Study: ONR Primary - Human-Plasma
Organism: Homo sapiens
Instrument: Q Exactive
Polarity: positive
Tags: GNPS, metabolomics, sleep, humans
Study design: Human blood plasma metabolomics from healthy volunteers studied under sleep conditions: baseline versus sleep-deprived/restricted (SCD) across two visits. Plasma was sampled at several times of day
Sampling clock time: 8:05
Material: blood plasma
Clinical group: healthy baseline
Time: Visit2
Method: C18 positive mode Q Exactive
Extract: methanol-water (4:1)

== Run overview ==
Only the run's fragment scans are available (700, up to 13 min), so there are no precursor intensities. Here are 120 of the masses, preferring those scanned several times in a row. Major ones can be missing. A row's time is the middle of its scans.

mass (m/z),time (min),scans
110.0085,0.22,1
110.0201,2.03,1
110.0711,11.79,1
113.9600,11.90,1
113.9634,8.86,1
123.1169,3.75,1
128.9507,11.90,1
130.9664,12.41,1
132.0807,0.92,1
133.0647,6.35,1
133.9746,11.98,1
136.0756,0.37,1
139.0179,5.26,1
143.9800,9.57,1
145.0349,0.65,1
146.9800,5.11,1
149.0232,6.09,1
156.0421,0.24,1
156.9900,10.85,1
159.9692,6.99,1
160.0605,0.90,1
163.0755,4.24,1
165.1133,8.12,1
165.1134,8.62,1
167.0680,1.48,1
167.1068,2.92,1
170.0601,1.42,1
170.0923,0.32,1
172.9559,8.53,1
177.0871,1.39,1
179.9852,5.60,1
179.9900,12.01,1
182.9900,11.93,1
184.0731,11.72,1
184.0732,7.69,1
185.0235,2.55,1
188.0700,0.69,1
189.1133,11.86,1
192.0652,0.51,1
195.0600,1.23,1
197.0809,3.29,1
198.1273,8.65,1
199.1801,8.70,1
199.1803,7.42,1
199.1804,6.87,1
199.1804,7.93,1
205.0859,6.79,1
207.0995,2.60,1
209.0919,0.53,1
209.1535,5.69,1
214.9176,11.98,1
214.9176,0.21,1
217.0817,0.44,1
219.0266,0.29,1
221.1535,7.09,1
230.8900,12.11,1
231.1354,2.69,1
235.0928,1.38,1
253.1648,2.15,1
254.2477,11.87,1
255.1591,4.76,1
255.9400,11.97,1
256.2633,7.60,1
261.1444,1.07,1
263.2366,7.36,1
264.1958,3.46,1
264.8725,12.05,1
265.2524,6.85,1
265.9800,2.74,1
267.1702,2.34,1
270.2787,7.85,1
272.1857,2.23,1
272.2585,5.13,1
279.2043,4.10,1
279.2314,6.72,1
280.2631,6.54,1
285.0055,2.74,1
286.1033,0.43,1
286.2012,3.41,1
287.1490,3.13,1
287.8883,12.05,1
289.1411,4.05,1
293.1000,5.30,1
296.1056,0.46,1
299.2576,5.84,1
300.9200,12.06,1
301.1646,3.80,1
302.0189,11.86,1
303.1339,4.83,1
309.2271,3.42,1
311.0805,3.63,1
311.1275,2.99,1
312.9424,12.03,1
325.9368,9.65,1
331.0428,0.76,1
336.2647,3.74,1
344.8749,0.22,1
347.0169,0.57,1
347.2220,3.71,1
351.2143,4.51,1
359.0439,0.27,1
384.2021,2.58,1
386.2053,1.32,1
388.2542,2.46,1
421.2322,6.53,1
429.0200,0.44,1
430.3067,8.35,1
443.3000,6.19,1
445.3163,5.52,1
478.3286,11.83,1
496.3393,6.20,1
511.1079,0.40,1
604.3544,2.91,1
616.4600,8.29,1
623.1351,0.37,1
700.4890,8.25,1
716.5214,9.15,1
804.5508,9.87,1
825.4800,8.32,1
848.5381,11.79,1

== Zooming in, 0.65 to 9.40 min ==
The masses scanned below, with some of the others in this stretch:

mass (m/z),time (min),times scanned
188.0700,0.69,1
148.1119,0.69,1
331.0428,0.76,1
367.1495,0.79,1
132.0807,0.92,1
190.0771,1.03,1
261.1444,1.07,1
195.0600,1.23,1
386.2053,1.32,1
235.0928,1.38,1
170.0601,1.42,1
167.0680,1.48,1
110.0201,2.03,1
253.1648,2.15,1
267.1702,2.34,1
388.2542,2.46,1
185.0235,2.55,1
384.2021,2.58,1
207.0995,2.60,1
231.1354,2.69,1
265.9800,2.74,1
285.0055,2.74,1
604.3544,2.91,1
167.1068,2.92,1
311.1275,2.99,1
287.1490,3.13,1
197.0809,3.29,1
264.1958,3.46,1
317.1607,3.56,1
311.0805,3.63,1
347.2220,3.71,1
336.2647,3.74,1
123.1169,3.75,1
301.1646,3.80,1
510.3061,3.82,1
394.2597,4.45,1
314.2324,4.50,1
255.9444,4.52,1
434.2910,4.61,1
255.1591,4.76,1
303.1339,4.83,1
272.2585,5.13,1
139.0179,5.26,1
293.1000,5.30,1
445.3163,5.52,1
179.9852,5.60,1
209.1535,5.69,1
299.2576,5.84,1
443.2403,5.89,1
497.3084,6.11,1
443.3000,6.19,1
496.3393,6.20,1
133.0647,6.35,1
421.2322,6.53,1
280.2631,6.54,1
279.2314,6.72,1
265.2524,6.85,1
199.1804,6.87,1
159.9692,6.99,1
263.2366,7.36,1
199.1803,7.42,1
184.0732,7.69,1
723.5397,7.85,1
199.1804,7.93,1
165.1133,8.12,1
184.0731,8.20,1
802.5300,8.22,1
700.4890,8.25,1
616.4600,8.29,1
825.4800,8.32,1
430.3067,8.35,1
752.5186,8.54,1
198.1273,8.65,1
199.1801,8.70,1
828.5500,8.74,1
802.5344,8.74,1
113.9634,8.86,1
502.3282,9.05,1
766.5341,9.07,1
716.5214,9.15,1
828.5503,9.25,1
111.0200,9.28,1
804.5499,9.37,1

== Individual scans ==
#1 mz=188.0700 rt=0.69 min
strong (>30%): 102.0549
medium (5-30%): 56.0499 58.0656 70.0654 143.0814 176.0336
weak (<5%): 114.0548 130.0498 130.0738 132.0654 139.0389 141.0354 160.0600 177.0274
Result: Low-mass fragments fit 70.0654 C4H8N+, 58.0656 C3H8N+, 56.0499 C3H6N+. Ranked ion formulas (unconfirmed): C11H10NO2+ 0.60. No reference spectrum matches.

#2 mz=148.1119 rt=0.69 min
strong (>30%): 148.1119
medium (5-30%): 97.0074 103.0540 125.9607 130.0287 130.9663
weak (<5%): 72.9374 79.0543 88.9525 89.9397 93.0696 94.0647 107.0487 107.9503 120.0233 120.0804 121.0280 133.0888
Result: Best ion formula, uncertain: C10H14N+. The call may need more than this one scan.

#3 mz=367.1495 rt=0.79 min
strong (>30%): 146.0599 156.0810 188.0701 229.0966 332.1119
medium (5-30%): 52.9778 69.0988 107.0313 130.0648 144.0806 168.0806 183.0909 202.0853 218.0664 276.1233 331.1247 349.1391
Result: Likely 1-beta-D-Glucopyranosyl-L-tryptophan, NC(Cc1cn(C2OC(CO)C(O)C(O)C2O)c2ccccc12)C(=O)O or a close isomer (C17H22N2O7, [M+H]+). Estimated probability 0.85.
Peak formulas, by exact mass:
130.0648: C9H8N+
144.0806: C10H10N+
146.0599: C9H8NO+
156.0810: C11H10N+
168.0806: C12H10N+ (C5H13NO7 lost)
183.0909: C12H11N2+ (C5H12O7 lost)
188.0701: C11H10NO2+ (C6H13NO5 lost)
202.0853: C12H12NO2+ (C5H11NO5 lost)
218.0664: C8H12NO6+ (C9H11NO lost)
229.0966: C13H13N2O2+ (C4H10O5 lost)
276.1233: C15H18NO4+ (C2H5NO3 lost)
332.1119: C17H18NO6+ (H2O + NH3 lost)
349.1391: C17H21N2O6+ (H2O lost)

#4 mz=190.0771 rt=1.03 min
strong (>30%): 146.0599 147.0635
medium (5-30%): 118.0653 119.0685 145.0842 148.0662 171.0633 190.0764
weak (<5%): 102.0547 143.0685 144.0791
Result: Likely siloxane background ion. Estimated probability 0.95.

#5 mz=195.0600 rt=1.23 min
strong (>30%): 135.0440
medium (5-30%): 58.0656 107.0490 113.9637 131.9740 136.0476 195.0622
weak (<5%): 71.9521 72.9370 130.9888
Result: Low-mass fragments fit 107.0490 C7H7O+. Formula: undetermined. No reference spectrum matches.

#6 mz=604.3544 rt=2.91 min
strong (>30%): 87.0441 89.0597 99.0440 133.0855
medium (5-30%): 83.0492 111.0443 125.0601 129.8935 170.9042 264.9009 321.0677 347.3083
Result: C26H54NO14+; most likely C26H50O14 as [M+NH4]+. No structure assigned. Estimated probability 0.90.
Candidates for C26H50O14 [M+NH4]+, with the chance of each:
OCCOCCOCCOCCOCCOC1COC2C(OCCOCCOCCOCCOCCO)COC12 (in silico), p=11%
OCCOCCOCCOCCOCCOCCOC1COC2C(OCCOCCOCCOCCO)COC12 (in silico), p=4%
other, p=85%
Peak formulas, by exact mass:
83.0492: C5H7O+
87.0441: C4H7O2+
89.0597: C4H9O2+
99.0440: C5H7O2+
111.0443: C6H7O2+
125.0601: C7H9O2+
133.0855: C6H13O3+

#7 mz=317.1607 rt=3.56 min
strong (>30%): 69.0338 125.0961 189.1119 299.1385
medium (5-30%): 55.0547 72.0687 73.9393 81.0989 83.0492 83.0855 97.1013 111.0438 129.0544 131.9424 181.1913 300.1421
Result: Low-mass fragments fit 129.0544 C6H9O3+, 125.0961 C8H13O+, 111.0438 C6H7O2+, 97.1013 C7H13+, 83.0855 C6H11+, 83.0492 C5H7O+, 69.0338 C4H5O+, 55.0547 C4H7+. Formula: undetermined. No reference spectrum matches.

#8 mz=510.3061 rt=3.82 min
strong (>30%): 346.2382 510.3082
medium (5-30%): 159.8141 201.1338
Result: Best ion formula, uncertain: C27H44NO8+. Estimated probability 0.90.
Candidates for C27H43NO8 [M+H]+, with the chance of each:
CC1OC(OC2CCC3(C)C(CCC4C3CCC3(C)C(C=C[N+](=O)[O-])CCC43O)C2)C(O)C(O)C1O, p=23%
other, p=77%
Peak formulas, by exact mass:
346.2382: C21H32NO3+ (C6H12O5 lost)
510.3082: precursor

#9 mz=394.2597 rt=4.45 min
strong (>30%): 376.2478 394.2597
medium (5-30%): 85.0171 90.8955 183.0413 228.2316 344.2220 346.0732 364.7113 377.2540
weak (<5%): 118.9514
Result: Best ion formula, uncertain: C22H36NO5+. This scan alone may not settle the call. Estimated probability 0.86.
Candidates for C22H35NO5 [M+H]+, with the chance of each:
CC[N+]1([O-])CC2(C)CCC(O)C34C2CC(C31)C12CCC(CC14)C(O)(CO)C2O, p=7%
CCN1CC2(C)CCC(O)C34C1C(C(O)C23)C12CC(CCC14)C(O)(CO)C2O, p=4%
Paniculamine, CC[N+]1([O-])CC2(C)CC(O)CC34C2CC(C31)C12CCC(CC14)C(O)(CO)C2O, p=4%
other, p=85%
Peak formulas, by exact mass:
228.2316: C14H30NO+ (C8H6O4 lost)
344.2220: C21H30NO3+
376.2478: C22H34NO4+ (H2O lost)
394.2597: precursor

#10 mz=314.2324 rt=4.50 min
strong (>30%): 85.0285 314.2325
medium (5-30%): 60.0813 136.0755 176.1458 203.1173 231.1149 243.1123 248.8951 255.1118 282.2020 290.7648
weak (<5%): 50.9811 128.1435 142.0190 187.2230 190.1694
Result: Best ion formula, uncertain: C17H32NO4+. Estimated probability 0.83. Likely class: Fatty Acyls.
Peak formulas, by exact mass:
60.0813: C3H10N+
85.0285: C4H5O2+
128.1435: C8H18N+ (C9H14O4 lost)
136.0755: C8H10NO+
314.2325: precursor

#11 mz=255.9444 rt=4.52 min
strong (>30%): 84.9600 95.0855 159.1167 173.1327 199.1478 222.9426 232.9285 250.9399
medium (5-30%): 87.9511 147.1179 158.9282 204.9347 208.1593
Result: Formula: undetermined. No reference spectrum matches.

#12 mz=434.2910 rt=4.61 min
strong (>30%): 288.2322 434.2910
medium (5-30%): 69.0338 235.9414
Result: Best ion formula, uncertain: C25H40NO5+. Estimated probability 0.66.
Peak formulas, by exact mass:
69.0338: C4H5O+
288.2322: C19H30NO+ (C6H10O4 lost)
434.2910: precursor

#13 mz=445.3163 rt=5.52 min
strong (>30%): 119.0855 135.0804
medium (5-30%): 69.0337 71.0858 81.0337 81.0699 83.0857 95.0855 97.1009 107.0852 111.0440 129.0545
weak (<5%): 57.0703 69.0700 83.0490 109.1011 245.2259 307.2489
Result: Ranked ion formulas (unconfirmed): C24H45O7+ 0.83. The first would be C24H44O7 as [M+H]+. If C24H45O7+: assigned ions: 135.0804 C9H11O+, 129.0545 C6H9O3+, 119.0855 C9H11+, 111.0440 C6H7O2+, 109.1011 C8H13+, 107.0852 C8H11+, 97.1009 C7H13+, 95.0855 C7H11+, 83.0857 C6H11+, 83.0490 C5H7O+, 81.0699 C6H9+, 81.0337 C5H5O+, 71.0858 C5H11+, 69.0700 C5H9+, 69.0337 C4H5O+, 57.0703 C4H9+. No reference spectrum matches.

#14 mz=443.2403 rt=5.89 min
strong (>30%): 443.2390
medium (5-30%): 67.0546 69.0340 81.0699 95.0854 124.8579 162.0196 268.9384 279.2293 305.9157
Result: Best ion formula, uncertain: C24H36NaO6+. Estimated probability 0.82.
Peak formulas, by exact mass:
67.0546: C5H7+
69.0340: C4H5O+
81.0699: C6H9+
95.0854: C7H11+
279.2293: C16H32NaO2+ (C8H4O4 lost)
443.2390: precursor

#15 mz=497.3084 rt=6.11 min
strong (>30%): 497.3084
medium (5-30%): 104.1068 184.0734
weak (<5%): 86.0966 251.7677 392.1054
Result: Low-mass fragments fit 104.1068 C5H14NO+, 86.0966 C5H12N+. Formula: undetermined. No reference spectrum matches.

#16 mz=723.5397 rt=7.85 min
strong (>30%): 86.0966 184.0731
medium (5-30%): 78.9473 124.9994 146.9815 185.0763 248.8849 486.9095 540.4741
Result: Best ion formula, uncertain: C39H77N2NaO6P+. Estimated probability 0.75.
Peak formulas, by exact mass:
86.0966: C5H12N+
146.9815: C2H5NaO4P+
540.4741: C34H63NNaO2+ (C5H14NO4P lost)

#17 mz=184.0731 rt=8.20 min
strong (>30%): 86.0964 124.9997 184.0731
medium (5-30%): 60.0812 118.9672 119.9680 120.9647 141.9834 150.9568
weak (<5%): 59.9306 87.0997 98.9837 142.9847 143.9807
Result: [M]+ of C5H15NO4P, probably Phosphocholine, C[N+](C)(C)CCOP(=O)([O-])O. Estimated probability 0.82. Likely class: Organonitrogen compounds.
Candidates for C5H14NO4P [M]+, with the chance of each:
Phosphocholine, C[N+](C)(C)CCOP(=O)([O-])O, p=82%
other, p=18%
Peak formulas, by exact mass:
60.0812: C3H10N+ protonated trimethylamine
86.0964: C5H12N+ (H3PO4 lost)
124.9997: C2H6O4P+ (C3H9N lost)
184.0731: precursor

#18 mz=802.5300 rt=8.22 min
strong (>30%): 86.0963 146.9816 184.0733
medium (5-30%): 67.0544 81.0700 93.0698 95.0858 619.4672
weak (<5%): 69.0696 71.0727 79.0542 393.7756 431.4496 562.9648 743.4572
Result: Low-mass fragments fit 95.0858 C7H11+, 93.0698 C7H9+, 86.0963 C5H12N+, 81.0700 C6H9+, 67.0544 C5H7+. Formula: undetermined. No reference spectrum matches.

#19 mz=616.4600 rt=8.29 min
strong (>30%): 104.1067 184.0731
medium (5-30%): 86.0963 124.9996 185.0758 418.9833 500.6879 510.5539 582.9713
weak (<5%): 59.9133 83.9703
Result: Low-mass fragments fit 104.1067 C5H14NO+, 86.0963 C5H12N+. Formula: undetermined. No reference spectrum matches.

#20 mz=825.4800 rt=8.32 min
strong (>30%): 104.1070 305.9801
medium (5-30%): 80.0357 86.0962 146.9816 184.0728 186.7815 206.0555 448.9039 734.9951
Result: Low-mass fragments fit 104.1070 C5H14NO+, 86.0962 C5H12N+. Formula: undetermined. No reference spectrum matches.

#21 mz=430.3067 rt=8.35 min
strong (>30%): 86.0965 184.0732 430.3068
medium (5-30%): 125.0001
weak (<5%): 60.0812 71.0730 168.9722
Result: Low-mass fragments fit 86.0965 C5H12N+. Ranked ion formulas (unconfirmed): C23H45NO4P+ 0.14. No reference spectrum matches.

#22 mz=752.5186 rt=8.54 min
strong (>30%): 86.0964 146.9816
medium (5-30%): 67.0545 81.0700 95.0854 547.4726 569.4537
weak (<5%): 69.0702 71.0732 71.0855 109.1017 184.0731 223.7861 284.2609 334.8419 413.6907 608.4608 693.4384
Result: C40H76NNaO8P+; most likely C40H76NO8P as [M+Na]+. No structure assigned. Estimated probability 0.88. Likely class: Glycerophospholipids.
Peak formulas, by exact mass:
67.0545: C5H7+
81.0700: C6H9+
86.0964: C5H12N+
95.0854: C7H11+
146.9816: C2H5NaO4P+
547.4726: C35H63O4+

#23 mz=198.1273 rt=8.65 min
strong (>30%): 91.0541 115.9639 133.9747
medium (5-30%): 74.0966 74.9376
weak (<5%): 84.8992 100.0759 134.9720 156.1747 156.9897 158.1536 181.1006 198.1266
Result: Composition C14H16N+; not identified further. Much of the strong signal is not assigned to this ion.

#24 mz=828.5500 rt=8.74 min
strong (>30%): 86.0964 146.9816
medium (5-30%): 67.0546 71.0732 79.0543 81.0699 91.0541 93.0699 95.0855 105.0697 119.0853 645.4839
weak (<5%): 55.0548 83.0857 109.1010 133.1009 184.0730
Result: C46H80NNaO8P+; most likely C46H80NO8P as [M+Na]+. No structure assigned. Estimated probability 0.80. Likely class: Glycerophospholipids.
Peak formulas, by exact mass:
67.0546: C5H7+
79.0543: C6H7+
81.0699: C6H9+
86.0964: C5H12N+
91.0541: C7H7+
93.0699: C7H9+
95.0855: C7H11+
105.0697: C8H9+
109.1010: C8H13+
119.0853: C9H11+
133.1009: C10H13+
146.9816: C2H5NaO4P+

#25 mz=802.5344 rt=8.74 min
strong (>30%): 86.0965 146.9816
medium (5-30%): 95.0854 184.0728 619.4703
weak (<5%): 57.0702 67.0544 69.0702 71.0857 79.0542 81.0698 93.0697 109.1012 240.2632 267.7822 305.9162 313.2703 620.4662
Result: C44H78NNaO8P+; most likely C44H78NO8P as [M+Na]+. No structure assigned. Estimated probability 0.88. Likely class: Glycerophospholipids.
Peak formulas, by exact mass:
67.0544: C5H7+
86.0965: C5H12N+
95.0854: C7H11+
146.9816: C2H5NaO4P+

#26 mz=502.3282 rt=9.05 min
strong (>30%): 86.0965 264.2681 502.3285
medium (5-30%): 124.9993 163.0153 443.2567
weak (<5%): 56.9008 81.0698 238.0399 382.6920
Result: Best ion formula, uncertain: C26H49NO6P+. The call may need more than this one scan. Estimated probability 0.53.
Peak formulas, by exact mass:
86.0965: C5H12N+
124.9993: C2H6O4P+
163.0153: C5H8O4P+
264.2681: C18H34N+
443.2567: C23H40O6P+ (C3H9N lost)
502.3285: precursor

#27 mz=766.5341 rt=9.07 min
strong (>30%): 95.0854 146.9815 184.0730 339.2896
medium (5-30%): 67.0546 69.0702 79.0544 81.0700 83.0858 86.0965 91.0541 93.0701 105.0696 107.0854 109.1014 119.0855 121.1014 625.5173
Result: Low-mass fragments fit 121.1014 C9H13+, 119.0855 C9H11+, 109.1014 C8H13+, 107.0854 C8H11+, 105.0696 C8H9+, 95.0854 C7H11+, 93.0701 C7H9+, 91.0541 C7H7+, 86.0965 C5H12N+, 83.0858 C6H11+, 81.0700 C6H9+, 79.0544 C6H7+, 69.0702 C5H9+, 67.0546 C5H7+. Formula: undetermined. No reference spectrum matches.

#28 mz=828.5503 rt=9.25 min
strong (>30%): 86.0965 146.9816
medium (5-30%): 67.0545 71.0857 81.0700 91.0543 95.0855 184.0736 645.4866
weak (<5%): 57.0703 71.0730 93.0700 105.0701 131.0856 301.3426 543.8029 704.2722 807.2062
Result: Probably PC 38:6, C46H80NO8P, as [M+Na]+. Estimated probability 0.87.
Peak formulas, by exact mass:
57.0703: C4H9+
67.0545: C5H7+
71.0857: C5H11+
81.0700: C6H9+
86.0965: C5H12N+
91.0543: C7H7+
93.0700: C7H9+
95.0855: C7H11+
131.0856: C10H11+
146.9816: C2H5NaO4P+

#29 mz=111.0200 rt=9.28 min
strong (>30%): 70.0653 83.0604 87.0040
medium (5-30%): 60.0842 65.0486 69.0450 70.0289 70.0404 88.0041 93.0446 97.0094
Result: Formula: undetermined. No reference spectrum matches.

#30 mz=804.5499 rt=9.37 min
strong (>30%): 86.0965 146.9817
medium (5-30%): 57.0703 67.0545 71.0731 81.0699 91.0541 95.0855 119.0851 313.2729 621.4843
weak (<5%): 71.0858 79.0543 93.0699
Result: Tentatively the lipid PC 36:4 (C44H80NO8P, [M+Na]+). Estimated probability 0.57.
Peak formulas, by exact mass:
57.0703: C4H9+
67.0545: C5H7+
71.0858: C5H11+
81.0699: C6H9+
86.0965: C5H12N+
91.0541: C7H7+
95.0855: C7H11+
119.0851: C9H11+
146.9817: C2H5NaO4P+
313.2729: C19H37O3+

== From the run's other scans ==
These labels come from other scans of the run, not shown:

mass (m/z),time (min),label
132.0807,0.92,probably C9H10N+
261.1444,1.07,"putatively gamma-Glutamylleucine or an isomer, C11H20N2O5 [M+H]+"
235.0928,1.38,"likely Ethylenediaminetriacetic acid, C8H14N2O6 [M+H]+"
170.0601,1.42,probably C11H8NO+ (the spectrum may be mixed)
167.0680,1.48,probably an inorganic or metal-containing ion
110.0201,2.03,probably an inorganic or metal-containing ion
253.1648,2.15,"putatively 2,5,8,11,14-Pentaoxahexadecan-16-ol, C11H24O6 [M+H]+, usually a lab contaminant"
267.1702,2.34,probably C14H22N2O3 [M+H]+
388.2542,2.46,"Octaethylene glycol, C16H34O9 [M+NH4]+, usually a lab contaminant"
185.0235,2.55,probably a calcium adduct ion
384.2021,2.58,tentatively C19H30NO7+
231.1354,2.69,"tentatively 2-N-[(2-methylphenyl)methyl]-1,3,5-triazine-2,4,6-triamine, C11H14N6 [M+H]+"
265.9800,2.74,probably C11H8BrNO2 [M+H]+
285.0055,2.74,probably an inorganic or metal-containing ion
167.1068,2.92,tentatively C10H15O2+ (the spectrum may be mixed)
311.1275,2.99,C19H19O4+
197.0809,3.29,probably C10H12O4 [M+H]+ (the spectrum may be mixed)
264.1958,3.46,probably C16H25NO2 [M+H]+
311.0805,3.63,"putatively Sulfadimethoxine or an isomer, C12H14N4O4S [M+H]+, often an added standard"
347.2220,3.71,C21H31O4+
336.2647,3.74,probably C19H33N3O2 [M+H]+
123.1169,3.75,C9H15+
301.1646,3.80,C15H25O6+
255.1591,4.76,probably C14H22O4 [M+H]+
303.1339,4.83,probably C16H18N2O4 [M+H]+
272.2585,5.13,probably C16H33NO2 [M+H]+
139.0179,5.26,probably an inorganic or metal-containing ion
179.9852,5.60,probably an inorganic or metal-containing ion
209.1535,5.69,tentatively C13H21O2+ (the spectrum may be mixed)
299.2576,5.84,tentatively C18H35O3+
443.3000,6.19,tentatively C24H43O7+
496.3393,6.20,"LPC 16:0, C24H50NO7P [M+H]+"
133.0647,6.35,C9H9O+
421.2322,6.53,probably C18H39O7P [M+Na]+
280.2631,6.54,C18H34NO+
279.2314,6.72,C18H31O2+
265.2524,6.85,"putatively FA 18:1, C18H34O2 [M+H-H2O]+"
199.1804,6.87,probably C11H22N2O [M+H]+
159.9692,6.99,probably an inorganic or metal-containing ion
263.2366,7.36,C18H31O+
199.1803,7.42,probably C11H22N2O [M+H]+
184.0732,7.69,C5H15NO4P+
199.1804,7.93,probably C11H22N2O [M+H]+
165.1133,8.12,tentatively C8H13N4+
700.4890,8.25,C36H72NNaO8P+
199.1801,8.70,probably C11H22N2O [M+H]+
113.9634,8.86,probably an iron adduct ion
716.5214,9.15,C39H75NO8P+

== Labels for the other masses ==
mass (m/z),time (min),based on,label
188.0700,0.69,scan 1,unknown
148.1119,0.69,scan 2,tentatively C10H14N+
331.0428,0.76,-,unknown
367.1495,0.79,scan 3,"likely 1-beta-D-Glucopyranosyl-L-tryptophan or an isomer, C17H22N2O7 [M+H]+"
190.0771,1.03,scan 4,probably a siloxane background ion
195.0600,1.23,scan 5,unknown
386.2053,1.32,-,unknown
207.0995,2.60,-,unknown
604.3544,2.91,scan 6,probably C26H50O14 [M+NH4]+
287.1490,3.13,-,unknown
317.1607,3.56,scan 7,unknown
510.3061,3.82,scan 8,tentatively C27H44NO8+
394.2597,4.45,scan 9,tentatively C22H36NO5+
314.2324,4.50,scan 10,tentatively C17H32NO4+
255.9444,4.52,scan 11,unknown
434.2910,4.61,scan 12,tentatively C25H40NO5+
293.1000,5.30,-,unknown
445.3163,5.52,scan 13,unknown
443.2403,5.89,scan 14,tentatively C24H36NaO6+
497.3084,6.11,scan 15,unknown
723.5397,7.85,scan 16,tentatively C39H77N2NaO6P+
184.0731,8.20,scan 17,"likely Phosphocholine, C5H15NO4P [M]+"
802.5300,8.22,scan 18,unknown
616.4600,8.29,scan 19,unknown
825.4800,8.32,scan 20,unknown
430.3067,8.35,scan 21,unknown
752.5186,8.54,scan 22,probably C40H76NO8P [M+Na]+
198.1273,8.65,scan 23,probably C14H16N+ (the spectrum may be mixed)
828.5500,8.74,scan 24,probably C46H80NO8P [M+Na]+
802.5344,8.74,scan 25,probably C44H78NO8P [M+Na]+
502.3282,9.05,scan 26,tentatively C26H49NO6P+
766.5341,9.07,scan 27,unknown
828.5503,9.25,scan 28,"likely PC 38:6, C46H80NO8P [M+Na]+"
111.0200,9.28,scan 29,unknown
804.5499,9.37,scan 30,"tentatively PC 36:4, C44H80NO8P [M+Na]+"